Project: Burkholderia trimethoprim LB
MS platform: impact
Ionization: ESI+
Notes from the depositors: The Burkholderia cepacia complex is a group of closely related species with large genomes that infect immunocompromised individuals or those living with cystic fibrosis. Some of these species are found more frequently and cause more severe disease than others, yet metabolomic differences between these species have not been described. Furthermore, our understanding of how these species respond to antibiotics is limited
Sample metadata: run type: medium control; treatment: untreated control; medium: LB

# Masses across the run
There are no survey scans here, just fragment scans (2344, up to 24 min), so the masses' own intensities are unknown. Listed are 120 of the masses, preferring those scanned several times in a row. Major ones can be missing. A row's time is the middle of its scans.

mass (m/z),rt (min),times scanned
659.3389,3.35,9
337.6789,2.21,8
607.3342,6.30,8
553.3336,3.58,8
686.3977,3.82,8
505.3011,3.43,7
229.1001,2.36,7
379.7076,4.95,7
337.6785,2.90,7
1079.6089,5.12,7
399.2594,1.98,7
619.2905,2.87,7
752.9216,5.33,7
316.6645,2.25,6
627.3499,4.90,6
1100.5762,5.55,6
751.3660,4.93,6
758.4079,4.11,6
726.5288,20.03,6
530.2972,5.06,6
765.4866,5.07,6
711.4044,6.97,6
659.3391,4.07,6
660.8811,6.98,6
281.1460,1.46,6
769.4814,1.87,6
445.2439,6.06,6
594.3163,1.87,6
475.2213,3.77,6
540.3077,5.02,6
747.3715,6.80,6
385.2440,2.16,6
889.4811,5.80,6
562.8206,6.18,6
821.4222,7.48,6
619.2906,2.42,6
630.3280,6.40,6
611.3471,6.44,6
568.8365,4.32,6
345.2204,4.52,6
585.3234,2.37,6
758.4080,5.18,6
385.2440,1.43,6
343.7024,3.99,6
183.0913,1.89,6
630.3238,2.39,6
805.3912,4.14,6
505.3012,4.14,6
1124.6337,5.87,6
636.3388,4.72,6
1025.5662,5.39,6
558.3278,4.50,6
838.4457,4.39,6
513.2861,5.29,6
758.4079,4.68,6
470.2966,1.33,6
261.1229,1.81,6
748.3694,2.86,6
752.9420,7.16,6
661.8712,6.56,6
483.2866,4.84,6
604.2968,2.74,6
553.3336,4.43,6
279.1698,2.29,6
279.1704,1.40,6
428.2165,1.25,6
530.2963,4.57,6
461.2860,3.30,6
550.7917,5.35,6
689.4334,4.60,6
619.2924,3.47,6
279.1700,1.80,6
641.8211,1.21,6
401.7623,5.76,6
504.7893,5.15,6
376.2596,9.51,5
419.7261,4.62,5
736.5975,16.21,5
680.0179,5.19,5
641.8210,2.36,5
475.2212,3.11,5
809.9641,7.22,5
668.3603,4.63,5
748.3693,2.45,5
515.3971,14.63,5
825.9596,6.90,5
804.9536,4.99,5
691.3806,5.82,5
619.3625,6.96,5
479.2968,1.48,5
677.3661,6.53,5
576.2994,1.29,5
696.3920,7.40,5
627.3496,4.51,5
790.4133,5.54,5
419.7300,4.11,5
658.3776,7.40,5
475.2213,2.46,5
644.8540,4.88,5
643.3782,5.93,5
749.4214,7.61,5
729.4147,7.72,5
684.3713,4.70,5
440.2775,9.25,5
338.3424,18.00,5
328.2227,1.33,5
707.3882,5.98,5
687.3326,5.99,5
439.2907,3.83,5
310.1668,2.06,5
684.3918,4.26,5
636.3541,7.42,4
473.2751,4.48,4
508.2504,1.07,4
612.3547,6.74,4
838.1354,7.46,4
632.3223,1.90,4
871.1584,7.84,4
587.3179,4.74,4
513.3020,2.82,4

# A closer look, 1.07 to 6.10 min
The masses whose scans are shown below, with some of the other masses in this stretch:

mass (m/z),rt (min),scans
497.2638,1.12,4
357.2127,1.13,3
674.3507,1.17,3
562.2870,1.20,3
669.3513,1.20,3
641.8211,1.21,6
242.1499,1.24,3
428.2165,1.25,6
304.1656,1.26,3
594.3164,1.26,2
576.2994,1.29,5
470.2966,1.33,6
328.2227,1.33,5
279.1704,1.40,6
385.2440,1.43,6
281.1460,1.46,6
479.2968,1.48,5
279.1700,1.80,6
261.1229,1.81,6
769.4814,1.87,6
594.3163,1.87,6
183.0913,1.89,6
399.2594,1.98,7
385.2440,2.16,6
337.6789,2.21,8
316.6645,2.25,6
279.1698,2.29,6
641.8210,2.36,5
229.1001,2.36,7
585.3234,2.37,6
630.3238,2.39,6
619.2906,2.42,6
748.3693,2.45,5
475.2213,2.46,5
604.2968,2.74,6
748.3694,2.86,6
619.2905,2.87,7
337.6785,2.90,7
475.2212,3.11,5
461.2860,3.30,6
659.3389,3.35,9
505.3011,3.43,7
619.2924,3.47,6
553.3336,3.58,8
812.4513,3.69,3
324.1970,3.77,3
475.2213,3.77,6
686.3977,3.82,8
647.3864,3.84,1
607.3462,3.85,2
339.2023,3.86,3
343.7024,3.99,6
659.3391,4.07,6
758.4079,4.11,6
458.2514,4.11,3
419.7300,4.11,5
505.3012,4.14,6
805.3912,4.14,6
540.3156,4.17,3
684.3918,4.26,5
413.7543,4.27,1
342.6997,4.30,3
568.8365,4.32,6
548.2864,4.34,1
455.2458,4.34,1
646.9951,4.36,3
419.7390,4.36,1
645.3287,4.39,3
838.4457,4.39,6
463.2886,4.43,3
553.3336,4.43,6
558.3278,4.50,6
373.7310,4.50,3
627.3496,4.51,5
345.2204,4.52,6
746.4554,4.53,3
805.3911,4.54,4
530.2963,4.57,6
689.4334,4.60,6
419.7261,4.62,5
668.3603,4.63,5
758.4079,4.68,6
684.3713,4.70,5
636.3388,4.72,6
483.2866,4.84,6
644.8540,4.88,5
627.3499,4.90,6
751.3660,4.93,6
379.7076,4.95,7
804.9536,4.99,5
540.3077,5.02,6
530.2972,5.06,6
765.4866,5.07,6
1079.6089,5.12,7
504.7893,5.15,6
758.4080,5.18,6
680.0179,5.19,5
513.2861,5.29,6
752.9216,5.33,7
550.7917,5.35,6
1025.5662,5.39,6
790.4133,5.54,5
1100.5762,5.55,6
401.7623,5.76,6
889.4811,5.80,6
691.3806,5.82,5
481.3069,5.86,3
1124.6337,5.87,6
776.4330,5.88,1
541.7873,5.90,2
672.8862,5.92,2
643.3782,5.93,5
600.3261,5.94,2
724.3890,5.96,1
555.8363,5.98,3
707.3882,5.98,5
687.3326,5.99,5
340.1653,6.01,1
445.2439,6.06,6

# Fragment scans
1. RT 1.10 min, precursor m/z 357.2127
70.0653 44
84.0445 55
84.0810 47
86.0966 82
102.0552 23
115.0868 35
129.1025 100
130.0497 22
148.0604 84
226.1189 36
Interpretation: C16H29N4O5+; most likely C16H28N4O5 as [M+H]+. No structure assigned.
Assigned peaks: 70.0653 = C4H8N+; 84.0445 = C4H6NO+; 84.0810 = C5H10N+; 86.0966 = C5H12N+; 102.0552 = C4H8NO2+; 115.0868 = C5H11N2O+; 129.1025 = C6H13N2O+; 130.0497 = C5H8NO3+; 148.0604 = C5H10NO4+; 226.1189 = C10H16N3O3+

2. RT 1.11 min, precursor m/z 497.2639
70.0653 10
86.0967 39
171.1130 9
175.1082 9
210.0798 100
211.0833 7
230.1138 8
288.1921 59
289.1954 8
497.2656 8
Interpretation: Fragments with one fitting formula: 86.0967 C5H12N+, 70.0653 C4H8N+. Formula candidates: C28H37N2O6+, score 0.35.

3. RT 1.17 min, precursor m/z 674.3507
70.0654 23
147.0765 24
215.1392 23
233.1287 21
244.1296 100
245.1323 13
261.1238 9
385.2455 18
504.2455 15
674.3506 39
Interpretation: Tentatively CC(N)C(=O)NC(C(=O)N1CCCC1C(=O)NC(Cc1ccc(O)cc1)C(=O)N1CCCC1C(=O)NC(CCC(N)=O)C(=O)O)C(C)C or a related isomer (C32H47N7O9, [M+H]+). Class: Carboxylic acids and derivatives.
Assigned peaks: 70.0654 = C4H8N+; 147.0765 = C5H11N2O3+; 215.1392 = C10H19N2O3+; 233.1287 = C13H17N2O2+; 261.1238 = C14H17N2O3+; 504.2455 = C24H34N5O7+; 674.3506 = C32H48N7O9+ (precursor)

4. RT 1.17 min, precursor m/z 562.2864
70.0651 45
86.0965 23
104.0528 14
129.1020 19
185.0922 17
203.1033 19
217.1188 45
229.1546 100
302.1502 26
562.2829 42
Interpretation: C24H44N5O8S+; most likely C24H43N5O8S as [M+H]+. No structure assigned. A better scan would help confirm this.
Assigned peaks: 70.0651 = C4H8N+; 86.0965 = C5H12N+; 104.0528 = C4H10NS+; 129.1020 = C6H13N2O+; 185.0922 = C8H13N2O3+; 203.1033 = C8H15N2O4+; 217.1188 = C9H17N2O4+; 229.1546 = C11H21N2O3+

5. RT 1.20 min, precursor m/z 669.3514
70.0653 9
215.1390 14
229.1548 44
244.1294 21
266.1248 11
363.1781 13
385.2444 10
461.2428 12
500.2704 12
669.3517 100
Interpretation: Fragments with one fitting formula: 70.0653 C4H8N+.

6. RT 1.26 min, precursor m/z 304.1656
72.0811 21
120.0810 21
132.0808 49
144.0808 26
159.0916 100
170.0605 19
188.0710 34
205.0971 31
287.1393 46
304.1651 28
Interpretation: Tentatively tryptophylvaline, CC(C)C(NC(=O)C(N)Cc1c[nH]c2ccccc12)C(=O)O or a related isomer (C16H21N3O3, [M+H]+). Class: Carboxylic acids and derivatives.
Assigned peaks: 72.0811 = C4H10N+; 132.0808 = C9H10N+; 144.0808 = C10H10N+; 159.0916 = C10H11N2+; 170.0605 = C11H8NO+; 188.0710 = C11H10NO2+; 205.0971 = C11H13N2O2+ (loss of C5H9NO); 287.1393 = C16H19N2O3+ (loss of NH3); 304.1651 = C16H22N3O3+ (precursor)

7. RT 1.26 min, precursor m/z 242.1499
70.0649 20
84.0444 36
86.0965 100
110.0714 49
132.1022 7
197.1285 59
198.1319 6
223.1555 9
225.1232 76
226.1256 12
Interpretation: Tentatively CC(C)CC1NC(=O)C(CCC(N)=O)NC1=O or a related isomer (C11H19N3O3, [M+H]+). Class: Carboxylic acids and derivatives.
Assigned peaks: 70.0649 = C4H8N+; 84.0444 = C4H6NO+; 86.0965 = C5H12N+; 110.0714 = C5H8N3+; 132.1022 = C6H14NO2+; 197.1285 = C10H17N2O2+ (loss of CH3NO); 225.1232 = C11H17N2O3+ (loss of NH3)

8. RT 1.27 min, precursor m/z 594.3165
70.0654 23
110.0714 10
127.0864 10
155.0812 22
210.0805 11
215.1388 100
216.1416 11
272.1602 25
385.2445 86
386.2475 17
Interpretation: Fragments with one fitting formula: 70.0654 C4H8N+.

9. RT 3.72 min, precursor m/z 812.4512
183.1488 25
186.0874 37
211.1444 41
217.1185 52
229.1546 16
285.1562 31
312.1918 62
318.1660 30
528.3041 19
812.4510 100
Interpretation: Tentative composition C36H62N9O12+.
Assigned peaks: 186.0874 = C7H12N3O3+; 211.1444 = C11H19N2O2+; 217.1185 = C9H17N2O4+; 229.1546 = C11H21N2O3+; 812.4510 = C36H62N9O12+ (precursor)

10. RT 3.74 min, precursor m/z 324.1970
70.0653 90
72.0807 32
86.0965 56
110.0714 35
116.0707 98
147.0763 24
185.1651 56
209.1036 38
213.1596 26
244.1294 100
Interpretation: Fragments with one fitting formula: 147.0763 C5H11N2O3+, 116.0707 C5H10NO2+, 86.0965 C5H12N+, 72.0807 C4H10N+, 70.0653 C4H8N+.

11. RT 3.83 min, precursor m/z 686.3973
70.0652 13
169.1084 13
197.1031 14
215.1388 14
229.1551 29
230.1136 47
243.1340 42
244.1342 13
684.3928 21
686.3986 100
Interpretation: C33H52N9O7+; most likely C33H51N9O7 as [M+H]+. No structure assigned.
Possible structures for C33H51N9O7 [M+H]+ (probability): CCC(C)C(NC(=O)C1CCCN1C(=O)C(Cc1ccccc1)NC(=O)C1CCCN1C(=O)CNC(=O)C(N)CCCNC(=N)N)C(=O)O (0.47); something else (0.53)
Assigned peaks: 70.0652 = C4H8N+; 169.1084 = C7H13N4O+; 215.1388 = C10H19N2O3+; 229.1551 = C11H21N2O3+; 230.1136 = C9H16N3O4+; 243.1340 = C11H19N2O4+; 244.1342 = C15H18NO2+

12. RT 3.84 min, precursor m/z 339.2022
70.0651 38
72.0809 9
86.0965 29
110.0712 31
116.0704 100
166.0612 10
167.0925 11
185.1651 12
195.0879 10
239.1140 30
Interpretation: Fragments with one fitting formula: 116.0704 C5H10NO2+, 110.0712 C5H8N3+, 86.0965 C5H12N+, 72.0809 C4H10N+, 70.0651 C4H8N+. Formula candidates: C16H27N4O4+, score 0.30.

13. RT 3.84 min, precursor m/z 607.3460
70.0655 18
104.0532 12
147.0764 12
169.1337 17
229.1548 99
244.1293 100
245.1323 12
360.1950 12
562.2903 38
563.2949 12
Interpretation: Losses from the precursor: C2H7N to 562.2903. Fragments with one fitting formula: 147.0764 C5H11N2O3+, 70.0655 C4H8N+.

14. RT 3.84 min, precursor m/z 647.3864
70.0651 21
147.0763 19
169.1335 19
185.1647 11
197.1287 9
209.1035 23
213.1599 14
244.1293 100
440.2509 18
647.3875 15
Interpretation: Fragments with one fitting formula: 147.0763 C5H11N2O3+, 70.0651 C4H8N+.

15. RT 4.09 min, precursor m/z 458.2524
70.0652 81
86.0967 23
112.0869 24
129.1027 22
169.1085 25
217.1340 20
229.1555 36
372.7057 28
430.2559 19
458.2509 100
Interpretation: C22H32N7O4+; most likely C22H31N7O4 as [M+H]+. No structure assigned. Class: Carboxylic acids and derivatives. A better scan would help confirm this.
Assigned peaks: 70.0652 = C4H8N+; 86.0967 = C5H12N+; 112.0869 = C5H10N3+; 129.1027 = C6H13N2O+; 169.1085 = C7H13N4O+; 217.1340 = C13H17N2O+; 229.1555 = C11H21N2O3+; 430.2559 = C21H32N7O3+ (loss of CO); 458.2509 = C22H32N7O4+ (precursor)

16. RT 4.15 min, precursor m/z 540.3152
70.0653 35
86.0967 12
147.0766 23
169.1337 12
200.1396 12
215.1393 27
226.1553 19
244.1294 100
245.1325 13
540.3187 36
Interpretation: Fragments with one fitting formula: 147.0766 C5H11N2O3+, 86.0967 C5H12N+, 70.0653 C4H8N+.

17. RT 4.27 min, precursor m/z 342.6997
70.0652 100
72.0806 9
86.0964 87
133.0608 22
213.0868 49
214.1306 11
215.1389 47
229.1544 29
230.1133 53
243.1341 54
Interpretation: Fragments with one fitting formula: 86.0964 C5H12N+, 72.0806 C4H10N+, 70.0652 C4H8N+.

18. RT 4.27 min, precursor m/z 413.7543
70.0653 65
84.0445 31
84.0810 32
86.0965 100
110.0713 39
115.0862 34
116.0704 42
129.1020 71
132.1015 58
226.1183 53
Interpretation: Fragments with one fitting formula: 116.0704 C5H10NO2+, 115.0862 C5H11N2O+, 110.0713 C5H8N3+, 86.0965 C5H12N+, 84.0810 C5H10N+, 84.0445 C4H6NO+, 70.0653 C4H8N+.

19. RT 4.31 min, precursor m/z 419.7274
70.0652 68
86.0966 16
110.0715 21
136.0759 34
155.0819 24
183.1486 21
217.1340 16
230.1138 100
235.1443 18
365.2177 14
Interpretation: Fragments with one fitting formula: 86.0966 C5H12N+, 70.0652 C4H8N+.

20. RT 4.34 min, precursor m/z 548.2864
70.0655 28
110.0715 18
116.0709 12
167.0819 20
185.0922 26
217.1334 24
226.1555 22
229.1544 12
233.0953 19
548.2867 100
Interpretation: Fragments with one fitting formula: 116.0709 C5H10NO2+, 70.0655 C4H8N+.

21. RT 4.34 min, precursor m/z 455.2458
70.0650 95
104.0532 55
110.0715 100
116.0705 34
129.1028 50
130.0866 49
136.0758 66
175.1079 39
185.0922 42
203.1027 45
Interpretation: Fragments with one fitting formula: 130.0866 C6H12NO2+, 129.1028 C6H13N2O+, 116.0705 C5H10NO2+, 70.0650 C4H8N+.

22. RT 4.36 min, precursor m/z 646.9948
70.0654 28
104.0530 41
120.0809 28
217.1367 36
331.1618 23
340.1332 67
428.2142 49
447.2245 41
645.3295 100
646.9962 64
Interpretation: Fragments with one fitting formula: 70.0654 C4H8N+.

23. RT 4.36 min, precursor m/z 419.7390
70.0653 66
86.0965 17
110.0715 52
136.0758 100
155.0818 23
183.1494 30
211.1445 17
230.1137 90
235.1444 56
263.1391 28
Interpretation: Fragments with one fitting formula: 86.0965 C5H12N+, 70.0653 C4H8N+.

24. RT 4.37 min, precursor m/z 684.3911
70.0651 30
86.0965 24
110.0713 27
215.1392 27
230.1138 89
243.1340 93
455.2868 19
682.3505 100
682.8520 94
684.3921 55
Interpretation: C31H54N7O10+; most likely C31H53N7O10 as [M+H]+. No structure assigned. Class: Carboxylic acids and derivatives. A better scan would help confirm this.
Assigned peaks: 70.0651 = C4H8N+; 86.0965 = C5H12N+; 110.0713 = C5H8N3+; 215.1392 = C10H19N2O3+; 243.1340 = C11H19N2O4+; 684.3921 = C31H54N7O10+ (precursor)

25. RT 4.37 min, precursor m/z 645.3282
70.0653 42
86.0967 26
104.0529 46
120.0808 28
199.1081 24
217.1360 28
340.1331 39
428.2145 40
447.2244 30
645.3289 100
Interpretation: Fragments with one fitting formula: 86.0967 C5H12N+, 70.0653 C4H8N+.

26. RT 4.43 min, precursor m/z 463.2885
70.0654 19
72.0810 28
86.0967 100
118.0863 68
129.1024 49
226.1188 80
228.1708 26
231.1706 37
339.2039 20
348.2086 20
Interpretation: Fragments with one fitting formula: 118.0863 C5H12NO2+, 86.0967 C5H12N+, 72.0810 C4H10N+, 70.0654 C4H8N+.

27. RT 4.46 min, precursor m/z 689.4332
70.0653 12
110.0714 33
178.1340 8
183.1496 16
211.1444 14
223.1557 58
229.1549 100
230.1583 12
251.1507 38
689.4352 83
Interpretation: Tentatively CC(C)CC(NC(=O)C1CCCN1C(=O)C(CC(C)C)NC(=O)C1CCCN1C(=O)C(CC(C)C)NC(=O)C(N)Cc1cnc[nH]1)C(=O)O or a related isomer (C34H56N8O7, [M+H]+).
Possible structures for C34H56N8O7 [M+H]+ (probability): CC(C)CC(NC(=O)C1CCCN1C(=O)C(CC(C)C)NC(=O)C1CCCN1C(=O)C(CC(C)C)NC(=O)C(N)Cc1cnc[nH]1)C(=O)O (0.31); CC(C)CC(N)C(=O)NC(Cc1cnc[nH]1)C(=O)NC(CC(C)C)C(=O)N1CCCC1C(=O)NC(CC(C)C)C(=O)N1CCCC1C(=O)O (0.04); something else (0.65)
Assigned peaks: 70.0653 = C4H8N+; 110.0714 = C5H8N3+; 178.1340 = C10H16N3+; 211.1444 = C11H19N2O2+; 223.1557 = C11H19N4O+; 229.1549 = C11H21N2O3+; 689.4352 = C34H57N8O7+ (precursor)

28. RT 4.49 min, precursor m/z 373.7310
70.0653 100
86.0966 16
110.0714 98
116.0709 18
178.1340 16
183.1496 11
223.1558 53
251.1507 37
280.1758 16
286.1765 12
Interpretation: Fragments with one fitting formula: 116.0709 C5H10NO2+, 86.0966 C5H12N+, 70.0653 C4H8N+.

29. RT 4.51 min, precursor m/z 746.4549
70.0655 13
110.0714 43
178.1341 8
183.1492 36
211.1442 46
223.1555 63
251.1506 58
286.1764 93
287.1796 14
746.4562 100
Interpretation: C36H60N9O8+; most likely C36H59N9O8 as [M+H]+. No structure assigned.
Assigned peaks: 70.0655 = C4H8N+; 110.0714 = C5H8N3+; 178.1341 = C10H16N3+; 211.1442 = C11H19N2O2+; 746.4562 = C36H60N9O8+ (precursor)

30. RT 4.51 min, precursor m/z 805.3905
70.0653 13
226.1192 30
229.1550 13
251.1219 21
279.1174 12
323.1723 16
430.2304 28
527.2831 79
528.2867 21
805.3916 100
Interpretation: C37H57N8O10S+; most likely C37H56N8O10S as [M+H]+. No structure assigned.
Possible structures for C37H56N8O10S [M+H]+ (probability): CSCCC(N)C(=O)NC(Cc1ccccc1)C(=O)N1CCCC1C(=O)N1CCCC1C(=O)NC(CCC(N)=O)C(=O)NC(CO)C(=O)NC(C(=O)O)C(C)C (in silico) (0.19); something else (0.81)
Assigned peaks: 70.0653 = C4H8N+; 226.1192 = C10H16N3O3+; 229.1550 = C11H21N2O3+; 805.3916 = C37H57N8O10S+ (precursor)

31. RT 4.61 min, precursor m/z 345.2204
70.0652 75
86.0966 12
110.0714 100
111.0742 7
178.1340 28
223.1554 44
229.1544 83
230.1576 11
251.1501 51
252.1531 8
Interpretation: Fragments with one fitting formula: 86.0966 C5H12N+, 70.0652 C4H8N+.

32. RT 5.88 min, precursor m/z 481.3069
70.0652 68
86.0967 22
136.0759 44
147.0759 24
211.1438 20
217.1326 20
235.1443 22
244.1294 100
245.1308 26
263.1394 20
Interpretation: Fragments with one fitting formula: 147.0759 C5H11N2O3+, 86.0967 C5H12N+, 70.0652 C4H8N+.

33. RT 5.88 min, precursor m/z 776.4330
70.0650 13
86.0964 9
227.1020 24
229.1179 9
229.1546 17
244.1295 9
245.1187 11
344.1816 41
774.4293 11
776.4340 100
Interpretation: C39H59N7NaO8+; most likely C39H59N7O8 as [M+Na]+. No structure assigned. Another ion of the same compound would help confirm this.
Assigned peaks: 70.0650 = C4H8N+; 86.0964 = C5H12N+; 229.1546 = C11H21N2O3+; 245.1187 = C15H17O3+

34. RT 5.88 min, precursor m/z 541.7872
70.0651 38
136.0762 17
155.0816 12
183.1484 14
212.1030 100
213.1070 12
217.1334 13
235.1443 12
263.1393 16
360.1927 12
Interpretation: Fragments with one fitting formula: 136.0762 C8H10NO+, 70.0651 C4H8N+.

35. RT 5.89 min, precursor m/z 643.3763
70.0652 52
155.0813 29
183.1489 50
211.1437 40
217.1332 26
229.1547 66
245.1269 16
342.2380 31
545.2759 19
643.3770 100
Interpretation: Fragments with one fitting formula: 70.0652 C4H8N+.

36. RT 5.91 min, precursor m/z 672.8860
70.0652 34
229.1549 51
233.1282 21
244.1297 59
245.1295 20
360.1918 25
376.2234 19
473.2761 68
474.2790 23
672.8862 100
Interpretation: Fragments with one fitting formula: 70.0652 C4H8N+.

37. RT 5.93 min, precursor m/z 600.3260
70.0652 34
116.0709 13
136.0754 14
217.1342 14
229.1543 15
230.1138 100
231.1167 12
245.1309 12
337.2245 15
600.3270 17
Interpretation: Fragments with one fitting formula: 116.0709 C5H10NO2+, 70.0652 C4H8N+.

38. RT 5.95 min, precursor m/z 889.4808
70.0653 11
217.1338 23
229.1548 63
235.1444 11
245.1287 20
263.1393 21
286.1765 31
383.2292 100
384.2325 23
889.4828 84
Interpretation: Tentatively CCC(C)C(NC(=O)C1CCCN1C(=O)CNC(=O)C1CCCN1C(=O)C(Cc1ccccc1)NC(=O)C1CCCN1C(=O)C(Cc1ccc(O)cc1)NC(=O)C(N)C(C)C)C(=O)O or a related isomer (C46H64N8O10, [M+H]+).
Possible structures for C46H64N8O10 [M+H]+ (probability): CCC(C)C(NC(=O)C1CCCN1C(=O)CNC(=O)C1CCCN1C(=O)C(Cc1ccccc1)NC(=O)C1CCCN1C(=O)C(Cc1ccc(O)cc1)NC(=O)C(N)C(C)C)C(=O)O (0.38); something else (0.62)
Assigned peaks: 70.0653 = C4H8N+; 217.1338 = C13H17N2O+; 229.1548 = C11H21N2O3+; 235.1444 = C13H19N2O2+; 245.1287 = C14H17N2O2+; 263.1393 = C14H19N2O3+; 889.4828 = C46H65N8O10+ (precursor)

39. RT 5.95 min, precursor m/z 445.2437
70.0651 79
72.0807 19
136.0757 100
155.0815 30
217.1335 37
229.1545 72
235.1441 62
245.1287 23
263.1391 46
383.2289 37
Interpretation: Fragments with one fitting formula: 72.0807 C4H10N+, 70.0651 C4H8N+. Formula candidates: C23H33N4O5+, score 0.19.

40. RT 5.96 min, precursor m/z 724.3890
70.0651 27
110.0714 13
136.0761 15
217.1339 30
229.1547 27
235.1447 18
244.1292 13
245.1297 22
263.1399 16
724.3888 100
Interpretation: Fragments with one fitting formula: 136.0761 C8H10NO+, 70.0651 C4H8N+.

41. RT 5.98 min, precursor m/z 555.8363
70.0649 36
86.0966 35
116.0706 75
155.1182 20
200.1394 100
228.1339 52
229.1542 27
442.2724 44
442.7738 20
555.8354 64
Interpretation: Fragments with one fitting formula: 116.0706 C5H10NO2+, 86.0966 C5H12N+, 70.0649 C4H8N+.

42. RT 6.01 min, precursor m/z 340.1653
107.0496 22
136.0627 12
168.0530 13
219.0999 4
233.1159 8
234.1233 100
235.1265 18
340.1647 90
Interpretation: C19H22N3O3+; most likely C19H21N3O3 as [M+H]+. No structure assigned.
Assigned peaks: 107.0496 = C7H7O+; 136.0627 = C7H8N2O+•; 168.0530 = C7H8N2O3+•; 234.1233 = C12H16N3O2+; 340.1647 = C19H22N3O3+ (precursor)

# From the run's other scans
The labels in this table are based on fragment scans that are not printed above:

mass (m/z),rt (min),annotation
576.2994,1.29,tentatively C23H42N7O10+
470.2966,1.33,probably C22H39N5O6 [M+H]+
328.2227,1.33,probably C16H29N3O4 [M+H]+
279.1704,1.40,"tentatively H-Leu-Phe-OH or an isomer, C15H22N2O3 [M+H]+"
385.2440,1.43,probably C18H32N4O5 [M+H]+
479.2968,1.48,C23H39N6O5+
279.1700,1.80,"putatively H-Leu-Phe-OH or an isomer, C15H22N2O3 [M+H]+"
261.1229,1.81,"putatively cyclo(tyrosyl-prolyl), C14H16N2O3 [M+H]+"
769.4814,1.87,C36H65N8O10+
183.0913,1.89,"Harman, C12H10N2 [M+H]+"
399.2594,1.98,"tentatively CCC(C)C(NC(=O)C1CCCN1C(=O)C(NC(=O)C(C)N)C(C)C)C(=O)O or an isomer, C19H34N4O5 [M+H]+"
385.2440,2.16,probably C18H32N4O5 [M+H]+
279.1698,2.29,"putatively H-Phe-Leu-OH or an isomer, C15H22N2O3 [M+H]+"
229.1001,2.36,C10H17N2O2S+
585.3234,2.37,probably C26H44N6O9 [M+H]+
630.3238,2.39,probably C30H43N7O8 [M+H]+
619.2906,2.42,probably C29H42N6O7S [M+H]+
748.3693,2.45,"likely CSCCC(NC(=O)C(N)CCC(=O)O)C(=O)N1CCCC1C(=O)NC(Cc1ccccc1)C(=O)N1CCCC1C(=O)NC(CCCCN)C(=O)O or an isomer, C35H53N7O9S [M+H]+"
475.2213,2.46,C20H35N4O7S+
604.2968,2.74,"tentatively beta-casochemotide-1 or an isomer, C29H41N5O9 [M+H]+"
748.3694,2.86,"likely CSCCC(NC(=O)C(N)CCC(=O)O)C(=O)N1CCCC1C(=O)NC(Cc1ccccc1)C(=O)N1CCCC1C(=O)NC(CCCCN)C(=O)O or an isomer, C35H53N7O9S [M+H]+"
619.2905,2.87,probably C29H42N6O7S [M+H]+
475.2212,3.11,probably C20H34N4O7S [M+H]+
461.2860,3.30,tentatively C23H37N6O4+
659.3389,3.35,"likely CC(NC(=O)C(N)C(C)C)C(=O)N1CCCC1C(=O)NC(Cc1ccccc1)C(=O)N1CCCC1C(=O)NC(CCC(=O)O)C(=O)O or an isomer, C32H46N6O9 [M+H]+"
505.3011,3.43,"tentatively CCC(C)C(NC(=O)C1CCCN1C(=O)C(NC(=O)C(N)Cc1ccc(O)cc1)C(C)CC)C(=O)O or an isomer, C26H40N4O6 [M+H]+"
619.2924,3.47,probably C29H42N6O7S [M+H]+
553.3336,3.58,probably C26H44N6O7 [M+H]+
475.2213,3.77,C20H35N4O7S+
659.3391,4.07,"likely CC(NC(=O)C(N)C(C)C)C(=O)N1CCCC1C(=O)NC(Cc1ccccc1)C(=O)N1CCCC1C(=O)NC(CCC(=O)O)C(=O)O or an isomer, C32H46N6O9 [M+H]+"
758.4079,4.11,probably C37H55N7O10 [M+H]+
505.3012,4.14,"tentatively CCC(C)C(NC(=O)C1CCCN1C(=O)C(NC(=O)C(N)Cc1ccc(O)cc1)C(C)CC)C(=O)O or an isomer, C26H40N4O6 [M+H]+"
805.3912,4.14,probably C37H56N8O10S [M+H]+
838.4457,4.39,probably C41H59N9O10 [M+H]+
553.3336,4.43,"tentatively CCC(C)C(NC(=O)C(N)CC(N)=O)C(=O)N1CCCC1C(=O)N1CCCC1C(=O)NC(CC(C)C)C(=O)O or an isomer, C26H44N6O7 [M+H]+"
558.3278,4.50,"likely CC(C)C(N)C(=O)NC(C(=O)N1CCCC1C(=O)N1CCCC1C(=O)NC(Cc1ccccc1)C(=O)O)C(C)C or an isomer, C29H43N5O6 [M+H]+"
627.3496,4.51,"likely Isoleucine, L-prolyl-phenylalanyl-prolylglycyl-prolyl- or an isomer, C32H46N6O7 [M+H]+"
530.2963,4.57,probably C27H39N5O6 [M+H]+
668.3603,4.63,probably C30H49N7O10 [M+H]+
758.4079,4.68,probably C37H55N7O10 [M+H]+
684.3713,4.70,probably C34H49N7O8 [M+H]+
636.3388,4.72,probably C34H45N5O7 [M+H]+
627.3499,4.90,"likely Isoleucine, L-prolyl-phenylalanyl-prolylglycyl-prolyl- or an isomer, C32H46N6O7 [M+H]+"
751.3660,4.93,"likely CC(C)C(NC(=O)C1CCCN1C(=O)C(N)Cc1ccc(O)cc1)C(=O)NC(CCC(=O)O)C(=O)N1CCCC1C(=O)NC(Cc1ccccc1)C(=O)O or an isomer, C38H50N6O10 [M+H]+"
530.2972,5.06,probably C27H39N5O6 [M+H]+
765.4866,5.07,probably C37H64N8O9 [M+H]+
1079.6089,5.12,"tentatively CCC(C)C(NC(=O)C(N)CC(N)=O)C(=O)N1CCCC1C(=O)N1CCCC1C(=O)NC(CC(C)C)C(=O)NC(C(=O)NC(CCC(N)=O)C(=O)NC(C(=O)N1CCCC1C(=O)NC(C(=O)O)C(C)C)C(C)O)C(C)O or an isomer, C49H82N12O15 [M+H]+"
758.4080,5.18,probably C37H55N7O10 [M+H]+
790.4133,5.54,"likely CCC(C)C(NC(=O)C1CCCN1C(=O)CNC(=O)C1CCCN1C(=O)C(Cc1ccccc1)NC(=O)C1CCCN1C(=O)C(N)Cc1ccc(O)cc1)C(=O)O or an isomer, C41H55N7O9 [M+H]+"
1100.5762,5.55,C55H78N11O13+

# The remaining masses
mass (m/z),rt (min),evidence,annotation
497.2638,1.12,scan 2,unknown
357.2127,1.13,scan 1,probably C16H28N4O5 [M+H]+
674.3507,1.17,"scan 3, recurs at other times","tentatively CC(N)C(=O)NC(C(=O)N1CCCC1C(=O)NC(Cc1ccc(O)cc1)C(=O)N1CCCC1C(=O)NC(CCC(N)=O)C(=O)O)C(C)C or an isomer, C32H47N7O9 [M+H]+ (perhaps background, or a peak's tail)"
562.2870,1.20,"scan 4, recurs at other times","probably C24H43N5O8S [M+H]+ (perhaps background, or a peak's tail)"
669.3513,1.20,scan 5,unknown
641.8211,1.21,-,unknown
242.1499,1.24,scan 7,"tentatively CC(C)CC1NC(=O)C(CCC(N)=O)NC1=O or an isomer, C11H19N3O3 [M+H]+"
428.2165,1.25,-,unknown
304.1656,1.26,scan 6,"tentatively tryptophylvaline or an isomer, C16H21N3O3 [M+H]+"
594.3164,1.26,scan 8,unknown
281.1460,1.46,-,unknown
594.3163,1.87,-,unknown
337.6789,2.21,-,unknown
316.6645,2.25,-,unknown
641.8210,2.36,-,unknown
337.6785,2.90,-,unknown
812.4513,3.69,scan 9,tentatively C36H62N9O12+
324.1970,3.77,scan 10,unknown
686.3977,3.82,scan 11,probably C33H51N9O7 [M+H]+
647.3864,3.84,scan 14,unknown
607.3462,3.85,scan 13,unknown
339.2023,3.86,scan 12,unknown
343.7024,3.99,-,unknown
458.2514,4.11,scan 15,probably C22H31N7O4 [M+H]+
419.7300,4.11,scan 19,unknown
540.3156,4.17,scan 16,unknown
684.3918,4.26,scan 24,probably C31H53N7O10 [M+H]+
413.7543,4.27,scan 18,unknown
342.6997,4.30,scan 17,unknown
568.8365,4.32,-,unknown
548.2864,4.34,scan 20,unknown
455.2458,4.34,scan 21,unknown
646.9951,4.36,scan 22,unknown
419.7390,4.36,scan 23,unknown
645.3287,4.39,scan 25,unknown
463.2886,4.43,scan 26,unknown
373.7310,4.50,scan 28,unknown
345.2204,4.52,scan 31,unknown
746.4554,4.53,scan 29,probably C36H59N9O8 [M+H]+
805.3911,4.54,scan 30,probably C37H56N8O10S [M+H]+
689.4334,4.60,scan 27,"tentatively CC(C)CC(NC(=O)C1CCCN1C(=O)C(CC(C)C)NC(=O)C1CCCN1C(=O)C(CC(C)C)NC(=O)C(N)Cc1cnc[nH]1)C(=O)O or an isomer, C34H56N8O7 [M+H]+"
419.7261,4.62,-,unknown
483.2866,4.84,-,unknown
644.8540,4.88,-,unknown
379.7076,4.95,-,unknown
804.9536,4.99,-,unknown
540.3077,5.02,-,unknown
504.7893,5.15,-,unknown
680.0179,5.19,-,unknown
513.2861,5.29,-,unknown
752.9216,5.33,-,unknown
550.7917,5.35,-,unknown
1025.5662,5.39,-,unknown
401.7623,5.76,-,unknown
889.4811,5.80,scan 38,"tentatively CCC(C)C(NC(=O)C1CCCN1C(=O)CNC(=O)C1CCCN1C(=O)C(Cc1ccccc1)NC(=O)C1CCCN1C(=O)C(Cc1ccc(O)cc1)NC(=O)C(N)C(C)C)C(=O)O or an isomer, C46H64N8O10 [M+H]+"
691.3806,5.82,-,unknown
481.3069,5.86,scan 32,unknown
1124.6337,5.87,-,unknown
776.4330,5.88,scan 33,probably C39H59N7O8 [M+Na]+
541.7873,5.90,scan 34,unknown
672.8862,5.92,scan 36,unknown
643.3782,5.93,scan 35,unknown
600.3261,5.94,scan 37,unknown
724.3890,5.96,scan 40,unknown
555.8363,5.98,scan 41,unknown
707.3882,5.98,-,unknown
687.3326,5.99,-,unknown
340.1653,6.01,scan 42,probably C19H21N3O3 [M+H]+
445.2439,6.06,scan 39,unknown